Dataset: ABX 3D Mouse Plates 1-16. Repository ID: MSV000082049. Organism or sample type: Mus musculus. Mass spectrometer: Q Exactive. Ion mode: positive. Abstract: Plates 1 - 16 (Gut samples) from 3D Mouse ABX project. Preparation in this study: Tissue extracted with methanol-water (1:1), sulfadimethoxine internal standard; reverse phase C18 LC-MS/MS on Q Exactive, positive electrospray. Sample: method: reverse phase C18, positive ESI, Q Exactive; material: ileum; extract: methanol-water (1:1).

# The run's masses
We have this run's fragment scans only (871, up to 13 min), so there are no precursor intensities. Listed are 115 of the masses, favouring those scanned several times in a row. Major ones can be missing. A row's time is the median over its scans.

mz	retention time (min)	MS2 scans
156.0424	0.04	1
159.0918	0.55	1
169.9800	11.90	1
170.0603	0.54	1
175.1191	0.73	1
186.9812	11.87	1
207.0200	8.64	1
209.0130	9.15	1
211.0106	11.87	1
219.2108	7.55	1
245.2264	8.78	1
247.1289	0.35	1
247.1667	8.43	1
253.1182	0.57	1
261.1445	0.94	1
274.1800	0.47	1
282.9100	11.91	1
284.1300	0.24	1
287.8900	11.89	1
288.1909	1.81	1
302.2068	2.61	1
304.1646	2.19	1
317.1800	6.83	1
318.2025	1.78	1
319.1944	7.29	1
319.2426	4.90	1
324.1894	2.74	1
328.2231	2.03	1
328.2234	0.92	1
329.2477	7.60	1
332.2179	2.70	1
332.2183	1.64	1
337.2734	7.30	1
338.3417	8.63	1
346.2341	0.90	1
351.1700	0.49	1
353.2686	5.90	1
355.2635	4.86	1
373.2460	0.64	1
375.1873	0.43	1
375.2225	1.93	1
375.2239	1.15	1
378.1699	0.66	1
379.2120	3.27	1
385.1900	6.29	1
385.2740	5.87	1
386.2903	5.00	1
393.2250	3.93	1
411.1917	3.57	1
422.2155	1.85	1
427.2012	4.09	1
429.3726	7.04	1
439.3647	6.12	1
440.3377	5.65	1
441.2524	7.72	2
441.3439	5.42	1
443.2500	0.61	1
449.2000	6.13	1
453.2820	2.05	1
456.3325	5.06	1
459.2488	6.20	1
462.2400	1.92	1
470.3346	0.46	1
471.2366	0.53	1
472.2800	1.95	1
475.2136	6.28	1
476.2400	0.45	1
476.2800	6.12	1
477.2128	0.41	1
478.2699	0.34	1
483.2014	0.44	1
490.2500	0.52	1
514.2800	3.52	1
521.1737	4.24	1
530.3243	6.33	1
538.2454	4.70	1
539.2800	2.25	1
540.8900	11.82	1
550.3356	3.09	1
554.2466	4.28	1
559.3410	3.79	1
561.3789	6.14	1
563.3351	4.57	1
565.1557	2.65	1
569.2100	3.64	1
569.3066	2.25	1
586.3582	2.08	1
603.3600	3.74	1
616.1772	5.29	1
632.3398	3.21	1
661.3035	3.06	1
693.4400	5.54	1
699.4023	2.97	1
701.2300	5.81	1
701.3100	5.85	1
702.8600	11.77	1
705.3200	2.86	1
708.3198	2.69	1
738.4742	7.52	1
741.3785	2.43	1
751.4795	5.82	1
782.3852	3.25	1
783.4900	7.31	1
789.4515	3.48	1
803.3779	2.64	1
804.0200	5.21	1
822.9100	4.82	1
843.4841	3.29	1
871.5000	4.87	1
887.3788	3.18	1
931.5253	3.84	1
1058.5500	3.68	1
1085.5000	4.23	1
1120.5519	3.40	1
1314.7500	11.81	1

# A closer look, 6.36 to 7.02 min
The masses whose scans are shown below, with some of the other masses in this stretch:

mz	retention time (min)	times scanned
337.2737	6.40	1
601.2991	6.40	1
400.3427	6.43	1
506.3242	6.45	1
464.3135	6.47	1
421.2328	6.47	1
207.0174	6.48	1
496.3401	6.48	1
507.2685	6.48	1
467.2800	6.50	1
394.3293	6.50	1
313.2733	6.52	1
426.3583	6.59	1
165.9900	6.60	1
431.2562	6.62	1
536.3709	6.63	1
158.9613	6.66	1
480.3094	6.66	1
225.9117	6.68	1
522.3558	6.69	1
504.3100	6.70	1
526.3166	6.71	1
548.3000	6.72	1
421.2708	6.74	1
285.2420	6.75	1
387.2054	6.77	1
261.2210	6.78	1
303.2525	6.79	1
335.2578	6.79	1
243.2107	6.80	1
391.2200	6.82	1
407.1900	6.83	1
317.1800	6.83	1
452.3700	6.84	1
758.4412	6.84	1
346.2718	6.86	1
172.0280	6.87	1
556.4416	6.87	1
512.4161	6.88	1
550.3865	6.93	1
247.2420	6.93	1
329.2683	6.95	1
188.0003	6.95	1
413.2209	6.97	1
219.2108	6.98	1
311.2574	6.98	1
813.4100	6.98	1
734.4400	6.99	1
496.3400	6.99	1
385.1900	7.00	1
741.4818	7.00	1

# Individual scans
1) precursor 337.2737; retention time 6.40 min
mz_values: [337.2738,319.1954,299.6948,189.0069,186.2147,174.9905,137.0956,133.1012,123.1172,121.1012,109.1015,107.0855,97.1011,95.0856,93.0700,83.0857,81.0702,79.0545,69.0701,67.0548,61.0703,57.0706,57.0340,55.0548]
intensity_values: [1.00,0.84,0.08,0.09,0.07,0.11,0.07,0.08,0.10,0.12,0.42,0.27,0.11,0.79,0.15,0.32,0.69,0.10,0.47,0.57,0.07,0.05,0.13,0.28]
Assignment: The ion is C21H37O3+.
Peak assignments: 337.2738 precursor; 137.0956 C9H13O+; 133.1012 C10H13+; 123.1172 C9H15+; 121.1012 C9H13+; 109.1015 C8H13+; 107.0855 C8H11+; 97.1011 C7H13+; 95.0856 C7H11+; 93.0700 C7H9+; 83.0857 C6H11+; 81.0702 C6H9+; 79.0545 C6H7+; 69.0701 C5H9+; 67.0548 C5H7+; 57.0706 C4H9+; 57.0340 C3H5O+; 55.0548 C4H7+

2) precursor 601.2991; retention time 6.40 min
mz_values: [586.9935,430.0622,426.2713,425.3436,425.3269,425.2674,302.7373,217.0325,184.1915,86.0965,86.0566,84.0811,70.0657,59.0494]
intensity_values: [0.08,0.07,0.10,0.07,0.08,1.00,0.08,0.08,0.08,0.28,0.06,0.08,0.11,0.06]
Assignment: Precursor loses C6H8O6 to 425.2674. Low-mass fragments fit 86.0965 C5H12N+, 84.0811 C5H10N+, 70.0657 C4H8N+, 59.0494 C3H7O+. Possible markers: 86.0965 (leucine or isoleucine immonium). No formula scored well. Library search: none.

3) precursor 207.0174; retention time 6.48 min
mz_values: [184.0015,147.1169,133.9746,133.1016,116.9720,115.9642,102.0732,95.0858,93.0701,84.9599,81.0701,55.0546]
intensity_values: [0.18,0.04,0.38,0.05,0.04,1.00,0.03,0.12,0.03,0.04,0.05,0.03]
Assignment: Likely inorganic or metal-containing ion.

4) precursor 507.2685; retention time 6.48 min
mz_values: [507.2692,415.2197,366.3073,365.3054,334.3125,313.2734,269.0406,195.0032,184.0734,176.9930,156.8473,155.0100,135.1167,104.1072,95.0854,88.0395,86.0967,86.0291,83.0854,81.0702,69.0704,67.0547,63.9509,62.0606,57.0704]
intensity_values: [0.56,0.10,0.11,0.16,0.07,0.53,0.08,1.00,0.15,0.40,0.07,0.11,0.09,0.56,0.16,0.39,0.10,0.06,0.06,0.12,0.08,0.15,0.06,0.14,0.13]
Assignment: Low-mass fragments fit 135.1167 C10H15+, 104.1072 C5H14NO+, 95.0854 C7H11+, 88.0395 C3H6NO2+, 86.0967 C5H12N+, 83.0854 C6H11+, 81.0702 C6H9+, 69.0704 C5H9+, 67.0547 C5H7+, 62.0606 C2H8NO+, 57.0704 C4H9+. Possible markers: 104.1072 (choline). No formula scored well. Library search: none.

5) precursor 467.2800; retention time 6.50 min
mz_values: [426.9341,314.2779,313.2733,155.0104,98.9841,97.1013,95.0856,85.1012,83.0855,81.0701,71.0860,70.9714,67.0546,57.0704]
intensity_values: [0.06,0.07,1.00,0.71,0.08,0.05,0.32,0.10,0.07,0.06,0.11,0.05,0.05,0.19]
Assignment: Ion formula probably C22H44O8P+.
Peak assignments: 313.2733 C19H37O3+ (C3H7O5P lost); 155.0104 C3H8O5P+; 98.9841 H4O4P+; 97.1013 C7H13+; 95.0856 C7H11+; 85.1012 C6H13+; 83.0855 C6H11+; 81.0701 C6H9+; 71.0860 C5H11+; 67.0546 C5H7+; 57.0704 C4H9+

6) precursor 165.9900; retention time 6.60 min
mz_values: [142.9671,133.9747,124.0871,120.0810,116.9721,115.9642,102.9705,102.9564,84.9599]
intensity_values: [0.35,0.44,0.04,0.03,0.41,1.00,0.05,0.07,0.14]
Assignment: Likely inorganic or metal-containing ion.

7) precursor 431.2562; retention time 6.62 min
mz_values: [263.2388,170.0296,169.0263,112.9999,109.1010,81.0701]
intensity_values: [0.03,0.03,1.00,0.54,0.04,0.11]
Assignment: Candidate ion formulas, none certain: C22H40O6P+ 0.71. If right, neutral C22H39O6P, [M+H]+. Assuming C22H40O6P+: peaks explained: 169.0263 C4H10O5P+, 112.9999 CH6O4P+, 81.0701 C6H9+. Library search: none.

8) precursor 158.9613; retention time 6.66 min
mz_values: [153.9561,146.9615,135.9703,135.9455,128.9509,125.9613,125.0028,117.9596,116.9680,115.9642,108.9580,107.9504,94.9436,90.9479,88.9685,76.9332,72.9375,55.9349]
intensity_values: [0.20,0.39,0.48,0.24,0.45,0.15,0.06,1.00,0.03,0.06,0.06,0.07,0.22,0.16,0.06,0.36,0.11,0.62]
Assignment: Likely salt cluster ion.

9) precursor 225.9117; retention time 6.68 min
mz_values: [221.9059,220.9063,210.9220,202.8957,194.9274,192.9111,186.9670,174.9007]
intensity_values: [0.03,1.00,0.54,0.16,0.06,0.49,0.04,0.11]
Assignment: Likely inorganic or metal-containing ion.

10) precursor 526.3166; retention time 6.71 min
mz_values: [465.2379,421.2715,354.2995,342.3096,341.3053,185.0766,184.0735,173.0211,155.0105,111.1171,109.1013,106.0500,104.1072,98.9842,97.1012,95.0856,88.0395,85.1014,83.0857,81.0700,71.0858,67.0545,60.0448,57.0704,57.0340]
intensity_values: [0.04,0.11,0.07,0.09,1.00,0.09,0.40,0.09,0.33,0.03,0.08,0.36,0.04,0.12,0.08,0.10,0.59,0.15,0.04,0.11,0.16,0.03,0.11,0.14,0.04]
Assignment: Low-mass fragments fit 109.1013 C8H13+, 106.0500 C3H8NO3+, 97.1012 C7H13+, 95.0856 C7H11+, 88.0395 C3H6NO2+, 85.1014 C6H13+, 81.0700 C6H9+, 71.0858 C5H11+, 60.0448 C2H6NO+, 57.0704 C4H9+. No formula scored well. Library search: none.

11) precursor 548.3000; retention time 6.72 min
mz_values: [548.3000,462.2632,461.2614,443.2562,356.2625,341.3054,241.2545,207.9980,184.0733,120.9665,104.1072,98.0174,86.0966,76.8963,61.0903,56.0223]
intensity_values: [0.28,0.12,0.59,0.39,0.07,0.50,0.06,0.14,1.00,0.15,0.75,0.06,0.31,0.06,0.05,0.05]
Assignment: Low-mass fragments fit 104.1072 C5H14NO+, 86.0966 C5H12N+. Possible markers: 104.1072 (choline). Candidate ion formulas, none certain: C26H47NO9P+ 0.11. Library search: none.

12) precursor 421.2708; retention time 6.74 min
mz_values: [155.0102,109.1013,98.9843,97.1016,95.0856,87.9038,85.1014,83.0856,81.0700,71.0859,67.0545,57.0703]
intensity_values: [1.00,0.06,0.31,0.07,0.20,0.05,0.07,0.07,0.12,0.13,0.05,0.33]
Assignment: Ion formula probably C21H42O6P+. Likely class: Glycerophospholipids.
Peak assignments: 155.0102 C3H8O5P+; 109.1013 C8H13+; 98.9843 H4O4P+; 97.1016 C7H13+; 95.0856 C7H11+; 85.1014 C6H13+; 83.0856 C6H11+; 81.0700 C6H9+; 71.0859 C5H11+; 67.0545 C5H7+; 57.0703 C4H9+
Ranked candidates for C21H41O6P [M+H]+: CPA(18:0/0:0), CCCCCCCCCCCCCCCCCC(=O)OCC1COP(=O)(O)O1 (0.41); other (0.59)

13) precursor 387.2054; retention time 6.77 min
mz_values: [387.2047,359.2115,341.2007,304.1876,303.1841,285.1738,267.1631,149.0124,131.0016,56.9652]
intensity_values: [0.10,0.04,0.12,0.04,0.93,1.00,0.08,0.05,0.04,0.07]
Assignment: Precursor loses CH2O2 to 341.2007. Candidate ion formulas, none certain: C16H37O6P2+ 0.17; C17H31N4O4S+ 0.09. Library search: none.

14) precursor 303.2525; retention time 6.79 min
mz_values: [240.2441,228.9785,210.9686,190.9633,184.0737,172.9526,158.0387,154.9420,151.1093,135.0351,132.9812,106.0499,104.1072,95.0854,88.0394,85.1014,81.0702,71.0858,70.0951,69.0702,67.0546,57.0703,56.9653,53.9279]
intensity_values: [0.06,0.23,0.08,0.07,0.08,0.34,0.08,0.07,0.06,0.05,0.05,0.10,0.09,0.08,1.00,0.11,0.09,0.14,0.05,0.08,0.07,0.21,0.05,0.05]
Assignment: The ion is C17H35O4+. A better scan would help confirm this. Much of the strong signal is not assigned to this ion.

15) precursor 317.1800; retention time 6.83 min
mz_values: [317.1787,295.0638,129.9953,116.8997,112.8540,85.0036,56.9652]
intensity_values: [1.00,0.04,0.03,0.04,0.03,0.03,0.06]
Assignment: Ion formula probably C17H25N4S+. A better scan would help confirm this.

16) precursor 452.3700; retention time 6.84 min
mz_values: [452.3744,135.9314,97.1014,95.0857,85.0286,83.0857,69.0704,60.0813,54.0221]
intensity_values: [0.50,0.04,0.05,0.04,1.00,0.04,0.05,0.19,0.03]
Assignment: Low-mass fragments fit 85.0286 C4H5O2+, 60.0813 C3H10N+. Possible markers: 85.0286 (the acylcarnitine marker). No formula scored well. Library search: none.

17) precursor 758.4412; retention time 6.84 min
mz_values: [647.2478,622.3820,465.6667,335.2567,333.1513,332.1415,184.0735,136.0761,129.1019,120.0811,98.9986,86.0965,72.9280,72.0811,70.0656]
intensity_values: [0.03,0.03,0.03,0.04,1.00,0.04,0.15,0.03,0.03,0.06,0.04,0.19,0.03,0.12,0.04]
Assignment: Low-mass fragments fit 120.0811 C8H10N+, 86.0965 C5H12N+, 72.0811 C4H10N+. No formula scored well. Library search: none.

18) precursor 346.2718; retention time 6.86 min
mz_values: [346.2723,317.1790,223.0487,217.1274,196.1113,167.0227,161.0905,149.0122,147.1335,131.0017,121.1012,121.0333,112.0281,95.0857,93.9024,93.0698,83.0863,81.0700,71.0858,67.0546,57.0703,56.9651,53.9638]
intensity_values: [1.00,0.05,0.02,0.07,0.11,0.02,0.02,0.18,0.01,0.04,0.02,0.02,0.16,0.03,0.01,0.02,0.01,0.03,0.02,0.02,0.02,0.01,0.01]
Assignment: The ion is C20H37NNaO2+. Another ion of the same compound would help confirm this.

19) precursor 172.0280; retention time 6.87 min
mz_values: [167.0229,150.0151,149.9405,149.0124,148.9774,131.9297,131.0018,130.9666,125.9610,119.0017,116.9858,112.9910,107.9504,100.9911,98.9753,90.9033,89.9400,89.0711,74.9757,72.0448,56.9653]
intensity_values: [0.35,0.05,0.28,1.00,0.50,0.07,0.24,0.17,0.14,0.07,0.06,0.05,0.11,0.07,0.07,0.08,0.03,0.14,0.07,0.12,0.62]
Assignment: Reads as calcium adduct ion (CaC6H9N2Na+).

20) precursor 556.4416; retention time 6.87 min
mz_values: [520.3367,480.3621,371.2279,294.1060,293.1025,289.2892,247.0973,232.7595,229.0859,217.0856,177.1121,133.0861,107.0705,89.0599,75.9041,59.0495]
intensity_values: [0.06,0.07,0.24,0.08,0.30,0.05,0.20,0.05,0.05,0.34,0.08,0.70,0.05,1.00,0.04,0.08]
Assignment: Tentatively Octaethylene glycol monododecyl ether, CCCCCCCCCCCCOCCOCCOCCOCCOCCOCCOCCOCCO or a related isomer (C28H58O9, [M+NH4]+). Likely class: Organooxygen compounds.
Peak assignments: 371.2279 C16H35O9+ (C12H27N lost); 289.2892 C21H37+; 177.1121 C8H17O4+; 133.0861 C6H13O3+; 107.0705 C4H11O3+; 89.0599 C4H9O2+; 59.0495 C3H7O+

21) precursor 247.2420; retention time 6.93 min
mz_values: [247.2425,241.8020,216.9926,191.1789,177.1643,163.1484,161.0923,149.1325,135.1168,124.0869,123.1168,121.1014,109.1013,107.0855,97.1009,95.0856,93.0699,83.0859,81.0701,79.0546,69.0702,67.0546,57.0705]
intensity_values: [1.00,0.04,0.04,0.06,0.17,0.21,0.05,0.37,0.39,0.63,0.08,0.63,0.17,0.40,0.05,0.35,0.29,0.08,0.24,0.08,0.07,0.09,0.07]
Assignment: The ion is C18H31+. Possibly formed in the source.
Peak assignments: 247.2425 precursor; 191.1789 C14H23+ (C4H8 lost); 177.1643 C13H21+ (C5H10 lost); 163.1484 C12H19+ (C6H12 lost); 149.1325 C11H17+ (C7H14 lost); 135.1168 C10H15+ (C8H16 lost); 123.1168 C9H15+ (C9H16 lost); 121.1014 C9H13+ (C9H18 lost); 109.1013 C8H13+ (C10H18 lost); 107.0855 C8H11+ (C10H20 lost); 97.1009 C7H13+ (C11H18 lost); 95.0856 C7H11+ (C11H20 lost); 93.0699 C7H9+ (C11H22 lost); 83.0859 C6H11+ (C12H20 lost); 81.0701 C6H9+ (C12H22 lost); 79.0546 C6H7+ (C12H24 lost); 69.0702 C5H9+ (C13H22 lost); 67.0546 C5H7+ (C13H24 lost); 57.0705 C4H9+ (C14H22 lost)

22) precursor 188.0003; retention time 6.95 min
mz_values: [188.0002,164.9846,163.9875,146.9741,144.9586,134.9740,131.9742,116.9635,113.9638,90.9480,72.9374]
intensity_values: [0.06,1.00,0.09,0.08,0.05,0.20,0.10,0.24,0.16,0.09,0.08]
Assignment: Likely inorganic or metal-containing ion.

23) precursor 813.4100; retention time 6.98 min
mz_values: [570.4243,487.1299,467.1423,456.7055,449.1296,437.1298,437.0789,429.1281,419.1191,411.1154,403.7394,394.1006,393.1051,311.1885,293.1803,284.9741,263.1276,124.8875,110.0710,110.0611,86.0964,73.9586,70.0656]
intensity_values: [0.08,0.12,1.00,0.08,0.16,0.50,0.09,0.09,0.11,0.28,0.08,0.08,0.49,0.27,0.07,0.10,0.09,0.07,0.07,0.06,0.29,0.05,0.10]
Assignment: Low-mass fragments fit 110.0710 C5H8N3+, 86.0964 C5H12N+, 70.0656 C4H8N+. Possible markers: 86.0964 (leucine or isoleucine immonium). No formula scored well. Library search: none.

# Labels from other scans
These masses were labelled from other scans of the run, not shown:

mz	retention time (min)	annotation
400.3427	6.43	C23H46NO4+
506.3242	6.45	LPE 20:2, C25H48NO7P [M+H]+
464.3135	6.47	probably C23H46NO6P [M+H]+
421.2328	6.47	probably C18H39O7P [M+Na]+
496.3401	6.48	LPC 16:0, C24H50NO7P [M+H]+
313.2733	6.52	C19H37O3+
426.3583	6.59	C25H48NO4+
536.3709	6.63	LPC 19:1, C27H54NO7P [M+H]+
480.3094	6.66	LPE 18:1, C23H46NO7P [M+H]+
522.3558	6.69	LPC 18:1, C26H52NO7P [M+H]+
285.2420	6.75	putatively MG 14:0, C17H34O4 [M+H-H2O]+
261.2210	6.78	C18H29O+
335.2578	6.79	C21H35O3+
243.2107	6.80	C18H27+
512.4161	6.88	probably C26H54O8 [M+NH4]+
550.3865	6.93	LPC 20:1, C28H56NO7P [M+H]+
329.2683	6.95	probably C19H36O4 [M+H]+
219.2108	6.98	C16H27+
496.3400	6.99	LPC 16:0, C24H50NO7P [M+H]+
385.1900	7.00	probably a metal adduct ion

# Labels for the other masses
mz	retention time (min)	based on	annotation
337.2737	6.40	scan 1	C21H37O3+
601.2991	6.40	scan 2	unknown
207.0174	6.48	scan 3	probably an inorganic or metal-containing ion
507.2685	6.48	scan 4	unknown
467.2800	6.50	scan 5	tentatively C22H44O8P+
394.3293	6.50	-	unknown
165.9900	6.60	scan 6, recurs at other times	probably an inorganic or metal-containing ion (perhaps background, or a peak's tail)
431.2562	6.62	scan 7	unknown
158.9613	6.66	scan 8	probably a salt cluster ion
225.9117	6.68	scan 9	probably an inorganic or metal-containing ion
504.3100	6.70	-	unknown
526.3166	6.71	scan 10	unknown
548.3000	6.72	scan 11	unknown
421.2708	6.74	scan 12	tentatively C21H42O6P+
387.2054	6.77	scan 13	unknown
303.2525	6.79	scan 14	probably C17H35O4+ (the spectrum may be mixed)
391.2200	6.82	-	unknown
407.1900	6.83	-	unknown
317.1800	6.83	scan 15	tentatively C17H25N4S+
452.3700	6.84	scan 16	unknown
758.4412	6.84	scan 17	unknown
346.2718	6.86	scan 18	probably C20H37NNaO2+
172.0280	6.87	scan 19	probably a calcium adduct ion
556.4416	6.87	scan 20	tentatively Octaethylene glycol monododecyl ether or an isomer, C28H58O9 [M+NH4]+, usually a lab contaminant
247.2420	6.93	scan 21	C18H31+
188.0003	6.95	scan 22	probably an inorganic or metal-containing ion
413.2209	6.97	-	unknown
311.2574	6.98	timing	probably [M+H-H2O]+ of the molecule that gives 329.2683 (C19H36O4)
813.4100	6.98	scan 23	unknown
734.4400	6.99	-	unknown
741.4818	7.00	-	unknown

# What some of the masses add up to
- At 6.95 min, 2 masses probably come from one molecule, C19H36O4: 329.2683 [M+H]+ and 311.2574 [M+H-H2O]+.